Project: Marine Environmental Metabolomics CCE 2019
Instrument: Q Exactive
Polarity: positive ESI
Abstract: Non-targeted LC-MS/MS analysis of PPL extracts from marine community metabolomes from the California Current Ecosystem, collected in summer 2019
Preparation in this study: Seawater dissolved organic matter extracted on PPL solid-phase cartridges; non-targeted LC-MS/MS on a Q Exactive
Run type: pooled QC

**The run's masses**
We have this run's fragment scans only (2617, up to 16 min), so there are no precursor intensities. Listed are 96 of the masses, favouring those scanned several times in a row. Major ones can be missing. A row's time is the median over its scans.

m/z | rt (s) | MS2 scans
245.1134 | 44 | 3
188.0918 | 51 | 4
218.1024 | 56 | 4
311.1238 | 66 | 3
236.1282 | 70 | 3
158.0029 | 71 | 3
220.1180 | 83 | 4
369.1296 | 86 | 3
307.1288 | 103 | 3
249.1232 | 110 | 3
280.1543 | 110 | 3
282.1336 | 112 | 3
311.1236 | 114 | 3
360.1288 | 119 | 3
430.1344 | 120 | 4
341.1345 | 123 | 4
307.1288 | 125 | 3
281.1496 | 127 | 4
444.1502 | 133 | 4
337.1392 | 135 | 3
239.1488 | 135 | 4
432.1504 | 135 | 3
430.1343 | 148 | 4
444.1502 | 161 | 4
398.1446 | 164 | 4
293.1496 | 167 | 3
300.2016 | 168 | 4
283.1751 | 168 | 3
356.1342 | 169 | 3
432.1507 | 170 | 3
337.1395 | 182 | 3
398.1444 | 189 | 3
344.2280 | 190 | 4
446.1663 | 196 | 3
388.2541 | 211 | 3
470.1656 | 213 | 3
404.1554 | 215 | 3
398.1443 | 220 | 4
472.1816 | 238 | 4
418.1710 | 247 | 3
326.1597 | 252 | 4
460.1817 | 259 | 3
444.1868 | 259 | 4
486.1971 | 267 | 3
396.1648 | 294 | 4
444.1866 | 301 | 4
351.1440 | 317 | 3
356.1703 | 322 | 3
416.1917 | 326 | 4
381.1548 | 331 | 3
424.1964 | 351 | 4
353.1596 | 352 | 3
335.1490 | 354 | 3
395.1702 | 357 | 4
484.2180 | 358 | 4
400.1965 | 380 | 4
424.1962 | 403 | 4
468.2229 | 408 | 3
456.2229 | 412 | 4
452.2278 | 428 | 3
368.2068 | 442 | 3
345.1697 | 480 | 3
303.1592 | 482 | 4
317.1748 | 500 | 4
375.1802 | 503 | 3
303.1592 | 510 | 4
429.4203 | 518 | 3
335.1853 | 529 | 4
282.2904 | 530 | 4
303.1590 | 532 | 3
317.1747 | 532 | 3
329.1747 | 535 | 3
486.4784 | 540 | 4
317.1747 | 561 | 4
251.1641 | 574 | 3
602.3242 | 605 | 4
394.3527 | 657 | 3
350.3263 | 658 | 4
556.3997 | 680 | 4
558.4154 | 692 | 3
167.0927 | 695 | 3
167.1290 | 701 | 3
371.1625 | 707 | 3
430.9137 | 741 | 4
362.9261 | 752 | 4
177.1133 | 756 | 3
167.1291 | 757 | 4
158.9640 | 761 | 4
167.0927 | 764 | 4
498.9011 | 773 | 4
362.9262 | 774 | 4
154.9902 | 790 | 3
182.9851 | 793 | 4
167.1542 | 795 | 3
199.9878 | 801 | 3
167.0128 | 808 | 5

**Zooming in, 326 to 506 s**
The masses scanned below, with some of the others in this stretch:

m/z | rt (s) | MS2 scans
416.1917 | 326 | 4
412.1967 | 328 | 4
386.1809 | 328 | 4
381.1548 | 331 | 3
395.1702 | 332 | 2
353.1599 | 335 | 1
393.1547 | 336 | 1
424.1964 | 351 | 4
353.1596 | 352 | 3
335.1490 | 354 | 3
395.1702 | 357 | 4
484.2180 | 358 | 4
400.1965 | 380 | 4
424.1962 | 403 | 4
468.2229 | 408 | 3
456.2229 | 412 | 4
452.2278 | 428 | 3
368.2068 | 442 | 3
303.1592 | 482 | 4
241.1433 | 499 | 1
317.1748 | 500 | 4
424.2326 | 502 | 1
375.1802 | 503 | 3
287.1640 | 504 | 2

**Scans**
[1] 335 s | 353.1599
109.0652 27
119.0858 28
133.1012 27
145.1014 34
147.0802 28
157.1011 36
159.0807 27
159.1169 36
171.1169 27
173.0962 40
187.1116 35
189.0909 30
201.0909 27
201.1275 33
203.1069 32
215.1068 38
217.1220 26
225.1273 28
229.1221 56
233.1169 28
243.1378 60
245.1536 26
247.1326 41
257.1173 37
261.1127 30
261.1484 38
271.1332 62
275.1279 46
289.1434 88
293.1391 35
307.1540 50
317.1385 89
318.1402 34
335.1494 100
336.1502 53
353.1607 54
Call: The ion is C18H25O7+. Confidence 0.99.
Peaks: 109.0652 = C7H9O+ | 119.0858 = C9H11+ | 147.0802 = C10H11O+ | 157.1011 = C12H13+ | 159.0807 = C11H11O+ | 159.1169 = C12H15+ | 171.1169 = C13H15+ | 173.0962 = C12H13O+ | 187.1116 = C13H15O+ | 189.0909 = C12H13O2+ | 201.0909 = C13H13O2+ | 201.1275 = C14H17O+ | 203.1069 = C13H15O2+ | 215.1068 = C14H15O2+ | 217.1220 = C14H17O2+ | 225.1273 = C16H17O+ | 229.1221 = C15H17O2+ | 233.1169 = C14H17O3+ | 243.1378 = C16H19O2+ | 245.1536 = C16H21O2+ | 247.1326 = C15H19O3+ | 257.1173 = C16H17O3+ | 261.1127 = C15H17O4+ (C3H8O3 lost) | 261.1484 = C16H21O3+ (C2H4O4 lost) | 271.1332 = C17H19O3+ | 275.1279 = C16H19O4+ (C2H6O3 lost) | 289.1434 = C17H21O4+ (CH2O2 + H2O lost) | 293.1391 = C16H21O5+ (C2H4O2 lost) | 307.1540 = C17H23O5+ (CH2O2 lost) | 317.1385 = C18H21O5+ (2 H2O lost) | 335.1494 = C18H23O6+ (H2O lost) | 353.1607 = precursor

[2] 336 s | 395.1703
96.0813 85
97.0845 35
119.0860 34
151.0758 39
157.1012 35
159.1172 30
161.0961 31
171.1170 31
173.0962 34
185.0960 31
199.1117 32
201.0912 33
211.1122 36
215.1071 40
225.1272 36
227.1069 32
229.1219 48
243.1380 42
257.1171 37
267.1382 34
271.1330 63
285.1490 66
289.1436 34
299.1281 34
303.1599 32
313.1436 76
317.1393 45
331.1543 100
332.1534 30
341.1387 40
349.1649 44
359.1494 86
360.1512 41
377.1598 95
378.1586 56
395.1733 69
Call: C20H27O8+; most likely C20H26O8 as [M+H]+. No structure assigned. Confidence 0.94.
Peaks: 119.0860 = C9H11+ | 151.0758 = C9H11O2+ | 157.1012 = C12H13+ | 159.1172 = C12H15+ | 161.0961 = C11H13O+ | 171.1170 = C13H15+ | 173.0962 = C12H13O+ | 185.0960 = C13H13O+ | 199.1117 = C14H15O+ | 201.0912 = C13H13O2+ | 211.1122 = C15H15O+ | 215.1071 = C14H15O2+ | 225.1272 = C16H17O+ | 227.1069 = C15H15O2+ | 243.1380 = C16H19O2+ | 257.1171 = C16H17O3+ | 267.1382 = C18H19O2+ | 271.1330 = C17H19O3+ | 285.1490 = C18H21O3+ | 289.1436 = C17H21O4+ | 299.1281 = C18H19O4+ | 303.1599 = C18H23O4+ (C2H4O4 lost) | 313.1436 = C19H21O4+ | 317.1393 = C18H21O5+ (C2H6O3 lost) | 331.1543 = C19H23O5+ (CH2O2 + H2O lost) | 341.1387 = C20H21O5+ (3 H2O lost) | 349.1649 = C19H25O6+ (CH2O2 lost) | 359.1494 = C20H23O6+ (2 H2O lost) | 377.1598 = C20H25O7+ (H2O lost) | 395.1733 = precursor

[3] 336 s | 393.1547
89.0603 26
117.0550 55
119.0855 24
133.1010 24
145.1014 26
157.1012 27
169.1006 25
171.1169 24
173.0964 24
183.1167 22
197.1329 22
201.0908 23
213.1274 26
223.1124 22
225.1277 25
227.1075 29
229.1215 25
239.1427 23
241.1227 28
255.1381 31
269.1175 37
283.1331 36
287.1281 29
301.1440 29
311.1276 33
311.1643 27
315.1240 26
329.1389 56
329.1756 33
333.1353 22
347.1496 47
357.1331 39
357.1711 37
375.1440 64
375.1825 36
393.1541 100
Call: The ion is C20H25O8+. Confidence 1.00.
Peaks: 89.0603 = C4H9O2+ | 117.0550 = C5H9O3+ | 119.0855 = C9H11+ | 157.1012 = C12H13+ | 171.1169 = C13H15+ | 173.0964 = C12H13O+ | 183.1167 = C14H15+ | 197.1329 = C15H17+ | 201.0908 = C13H13O2+ | 213.1274 = C15H17O+ | 223.1124 = C16H15O+ | 225.1277 = C16H17O+ | 227.1075 = C15H15O2+ | 239.1427 = C17H19O+ | 241.1227 = C16H17O2+ | 255.1381 = C17H19O2+ | 269.1175 = C17H17O3+ | 283.1331 = C18H19O3+ | 287.1281 = C17H19O4+ | 301.1440 = C18H21O4+ (C2H4O4 lost) | 315.1240 = C18H19O5+ (C2H6O3 lost) | 329.1389 = C19H21O5+ (CH2O2 + H2O lost) | 347.1496 = C19H23O6+ (CH2O2 lost) | 375.1440 = C20H23O7+ (H2O lost) | 393.1541 = precursor

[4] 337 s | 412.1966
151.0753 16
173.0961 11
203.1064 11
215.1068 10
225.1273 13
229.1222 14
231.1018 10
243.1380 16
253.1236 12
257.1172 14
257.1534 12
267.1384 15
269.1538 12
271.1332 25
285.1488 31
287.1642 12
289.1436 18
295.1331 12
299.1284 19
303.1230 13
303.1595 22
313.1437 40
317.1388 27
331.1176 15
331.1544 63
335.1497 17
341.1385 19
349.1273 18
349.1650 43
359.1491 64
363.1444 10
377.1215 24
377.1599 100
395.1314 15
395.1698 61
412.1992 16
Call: C20H30NO8+; most likely C20H26O8 as [M+NH4]+. No structure assigned. Confidence 0.96.
Peaks: 151.0753 = C9H11O2+ | 173.0961 = C12H13O+ | 203.1064 = C13H15O2+ | 215.1068 = C14H15O2+ | 225.1273 = C16H17O+ | 229.1222 = C15H17O2+ | 231.1018 = C14H15O3+ | 243.1380 = C16H19O2+ | 253.1236 = C17H17O2+ | 257.1534 = C17H21O2+ | 267.1384 = C18H19O2+ | 269.1538 = C18H21O2+ | 271.1332 = C17H19O3+ | 285.1488 = C18H21O3+ | 287.1642 = C18H23O3+ | 289.1436 = C17H21O4+ | 295.1331 = C19H19O3+ | 299.1284 = C18H19O4+ | 303.1230 = C17H19O5+ | 303.1595 = C18H23O4+ | 313.1437 = C19H21O4+ | 317.1388 = C18H21O5+ | 331.1176 = C18H19O6+ | 331.1544 = C19H23O5+ | 335.1497 = C18H23O6+ (C2H7NO2 lost) | 341.1385 = C20H21O5+ | 349.1650 = C19H25O6+ (CH5NO2 lost) | 359.1491 = C20H23O6+ (2 H2O + NH3 lost) | 363.1444 = C19H23O7+ | 377.1599 = C20H25O7+ (H2O + NH3 lost) | 412.1992 = precursor

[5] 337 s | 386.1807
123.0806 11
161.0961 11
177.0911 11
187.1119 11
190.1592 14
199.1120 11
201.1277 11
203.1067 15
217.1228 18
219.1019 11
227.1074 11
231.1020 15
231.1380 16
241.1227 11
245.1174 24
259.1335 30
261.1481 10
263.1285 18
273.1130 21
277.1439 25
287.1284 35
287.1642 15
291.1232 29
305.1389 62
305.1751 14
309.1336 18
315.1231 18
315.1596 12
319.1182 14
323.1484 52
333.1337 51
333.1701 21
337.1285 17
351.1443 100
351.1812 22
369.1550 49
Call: C18H28NO8+; most likely C18H24O8 as [M+NH4]+. No structure assigned. Confidence 0.99.
Peaks: 123.0806 = C8H11O+ | 161.0961 = C11H13O+ | 177.0911 = C11H13O2+ | 187.1119 = C13H15O+ | 190.1592 = C13H20N+ | 199.1120 = C14H15O+ | 201.1277 = C14H17O+ | 203.1067 = C13H15O2+ | 217.1228 = C14H17O2+ | 219.1019 = C13H15O3+ | 227.1074 = C15H15O2+ | 231.1380 = C15H19O2+ | 241.1227 = C16H17O2+ | 245.1174 = C15H17O3+ | 259.1335 = C16H19O3+ | 263.1285 = C15H19O4+ | 273.1130 = C16H17O4+ | 277.1439 = C16H21O4+ | 287.1284 = C17H19O4+ | 291.1232 = C16H19O5+ | 305.1389 = C17H21O5+ | 309.1336 = C16H21O6+ (C2H7NO2 lost) | 315.1231 = C18H19O5+ | 319.1182 = C17H19O6+ | 333.1337 = C18H21O6+ (2 H2O + NH3 lost) | 337.1285 = C17H21O7+ | 351.1443 = C18H23O7+ (H2O + NH3 lost) | 369.1550 = C18H25O8+ (NH3 lost)

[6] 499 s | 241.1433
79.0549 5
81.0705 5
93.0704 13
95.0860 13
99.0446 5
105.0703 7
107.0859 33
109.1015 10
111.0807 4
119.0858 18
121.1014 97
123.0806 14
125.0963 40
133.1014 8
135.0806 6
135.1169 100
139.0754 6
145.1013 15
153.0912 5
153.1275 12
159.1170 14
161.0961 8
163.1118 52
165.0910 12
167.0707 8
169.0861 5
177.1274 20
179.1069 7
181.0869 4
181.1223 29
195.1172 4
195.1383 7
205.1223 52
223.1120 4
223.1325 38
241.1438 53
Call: C13H21O4+; most likely C13H20O4 as [M+H]+. No structure assigned. Confidence 0.96.
Peaks: 79.0549 = C6H7+ | 81.0705 = C6H9+ | 93.0704 = C7H9+ | 95.0860 = C7H11+ | 99.0446 = C5H7O2+ | 105.0703 = C8H9+ | 107.0859 = C8H11+ | 109.1015 = C8H13+ | 111.0807 = C7H11O+ | 119.0858 = C9H11+ | 121.1014 = C9H13+ | 123.0806 = C8H11O+ | 125.0963 = C8H13O+ | 135.0806 = C9H11O+ | 135.1169 = C10H15+ | 139.0754 = C8H11O2+ | 153.0912 = C9H13O2+ (C4H8O2 lost) | 153.1275 = C10H17O+ (C3H4O3 lost) | 159.1170 = C12H15+ | 161.0961 = C11H13O+ | 163.1118 = C11H15O+ (C2H6O3 lost) | 165.0910 = C10H13O2+ (C3H8O2 lost) | 167.0707 = C9H11O3+ (C4H10O lost) | 169.0861 = C9H13O3+ (C4H8O lost) | 177.1274 = C12H17O+ (CH2O2 + H2O lost) | 179.1069 = C11H15O2+ (C2H6O2 lost) | 181.0869 = C10H13O3+ (C3H8O lost) | 181.1223 = C11H17O2+ (C2H4O2 lost) | 195.1383 = C12H19O2+ (CH2O2 lost) | 205.1223 = C13H17O2+ (2 H2O lost) | 223.1325 = C13H19O3+ (H2O lost) | 241.1438 = precursor

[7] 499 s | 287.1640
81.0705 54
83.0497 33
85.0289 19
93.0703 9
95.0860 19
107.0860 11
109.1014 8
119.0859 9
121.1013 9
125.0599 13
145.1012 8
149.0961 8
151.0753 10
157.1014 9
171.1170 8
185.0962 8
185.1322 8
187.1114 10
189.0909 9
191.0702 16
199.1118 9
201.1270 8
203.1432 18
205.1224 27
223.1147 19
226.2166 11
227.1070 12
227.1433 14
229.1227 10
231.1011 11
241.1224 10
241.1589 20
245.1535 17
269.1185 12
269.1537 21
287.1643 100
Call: The ion is C18H23O3+. Confidence 0.99.
Peaks: 81.0705 = C6H9+ | 83.0497 = C5H7O+ | 85.0289 = C4H5O2+ | 93.0703 = C7H9+ | 95.0860 = C7H11+ | 107.0860 = C8H11+ | 109.1014 = C8H13+ | 119.0859 = C9H11+ | 121.1013 = C9H13+ | 125.0599 = C7H9O2+ | 149.0961 = C10H13O+ | 151.0753 = C9H11O2+ | 157.1014 = C12H13+ | 171.1170 = C13H15+ | 185.0962 = C13H13O+ | 185.1322 = C14H17+ | 187.1114 = C13H15O+ | 189.0909 = C12H13O2+ (C6H10O lost) | 191.0702 = C11H11O3+ (C7H12 lost) | 199.1118 = C14H15O+ (C4H8O2 lost) | 201.1270 = C14H17O+ (C4H6O2 lost) | 203.1432 = C14H19O+ (C4H4O2 lost) | 205.1224 = C13H17O2+ (C5H6O lost) | 227.1070 = C15H15O2+ (C3H8O lost) | 227.1433 = C16H19O+ (C2H4O2 lost) | 229.1227 = C15H17O2+ (C3H6O lost) | 241.1224 = C16H17O2+ (C2H6O lost) | 241.1589 = C17H21O+ (CH2O2 lost) | 245.1535 = C16H21O2+ (C2H2O lost) | 269.1537 = C18H21O2+ (H2O lost) | 287.1643 = precursor

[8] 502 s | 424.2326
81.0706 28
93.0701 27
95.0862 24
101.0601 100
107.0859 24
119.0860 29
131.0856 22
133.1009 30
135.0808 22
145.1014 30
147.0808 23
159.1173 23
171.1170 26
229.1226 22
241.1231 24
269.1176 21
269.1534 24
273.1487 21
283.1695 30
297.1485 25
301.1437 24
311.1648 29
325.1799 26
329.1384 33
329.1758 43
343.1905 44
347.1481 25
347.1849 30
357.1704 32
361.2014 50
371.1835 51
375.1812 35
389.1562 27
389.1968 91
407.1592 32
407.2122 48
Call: C22H34NO7+; most likely C22H30O7 as [M+NH4]+. No structure assigned. Confidence 0.94.
Peaks: 81.0706 = C6H9+ | 93.0701 = C7H9+ | 95.0862 = C7H11+ | 101.0601 = C5H9O2+ | 107.0859 = C8H11+ | 119.0860 = C9H11+ | 131.0856 = C10H11+ | 135.0808 = C9H11O+ | 147.0808 = C10H11O+ | 159.1173 = C12H15+ | 171.1170 = C13H15+ | 229.1226 = C15H17O2+ | 273.1487 = C17H21O3+ | 283.1695 = C19H23O2+ | 297.1485 = C19H21O3+ | 311.1648 = C20H23O3+ | 325.1799 = C21H25O3+ | 329.1384 = C19H21O5+ | 329.1758 = C20H25O4+ | 343.1905 = C21H27O4+ | 357.1704 = C21H25O5+ | 361.2014 = C21H29O5+ (CH5NO2 lost) | 375.1812 = C21H27O6+ | 389.1968 = C22H29O6+ (H2O + NH3 lost)

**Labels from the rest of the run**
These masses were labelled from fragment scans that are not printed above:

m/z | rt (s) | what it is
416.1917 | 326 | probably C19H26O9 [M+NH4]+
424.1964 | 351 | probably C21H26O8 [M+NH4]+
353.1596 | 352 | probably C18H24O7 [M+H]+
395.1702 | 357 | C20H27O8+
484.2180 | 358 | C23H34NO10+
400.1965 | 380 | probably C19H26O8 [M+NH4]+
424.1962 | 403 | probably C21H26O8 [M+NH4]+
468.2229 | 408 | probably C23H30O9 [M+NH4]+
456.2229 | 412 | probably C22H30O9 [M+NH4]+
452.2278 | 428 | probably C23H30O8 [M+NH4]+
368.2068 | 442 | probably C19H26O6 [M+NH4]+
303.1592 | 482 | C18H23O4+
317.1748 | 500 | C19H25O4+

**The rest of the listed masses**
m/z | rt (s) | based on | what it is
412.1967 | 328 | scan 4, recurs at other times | probably C20H26O8 [M+NH4]+ (perhaps background, or a peak's tail)
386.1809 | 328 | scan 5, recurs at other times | probably C18H24O8 [M+NH4]+ (perhaps background, or a peak's tail)
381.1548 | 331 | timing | probably [M+H-H2O]+ of the molecule that gives 416.1917 (C19H26O9)
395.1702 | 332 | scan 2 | probably C20H26O8 [M+H]+
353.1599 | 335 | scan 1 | C18H25O7+
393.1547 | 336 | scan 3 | C20H25O8+
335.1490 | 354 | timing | probably [M+H-H2O]+ of the molecule that gives 353.1596 (C18H24O7)
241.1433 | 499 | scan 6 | probably C13H20O4 [M+H]+
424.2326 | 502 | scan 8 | probably C22H30O7 [M+NH4]+
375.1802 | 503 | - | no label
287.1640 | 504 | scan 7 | C18H23O3+

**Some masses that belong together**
- At 326 s, 2 masses probably come from one molecule, C19H26O9: 416.1917 [M+NH4]+ and 381.1548 [M+H-H2O]+.
- At 352 s, 2 masses probably come from one molecule, C18H24O7: 353.1596 [M+H]+ and 335.1490 [M+H-H2O]+.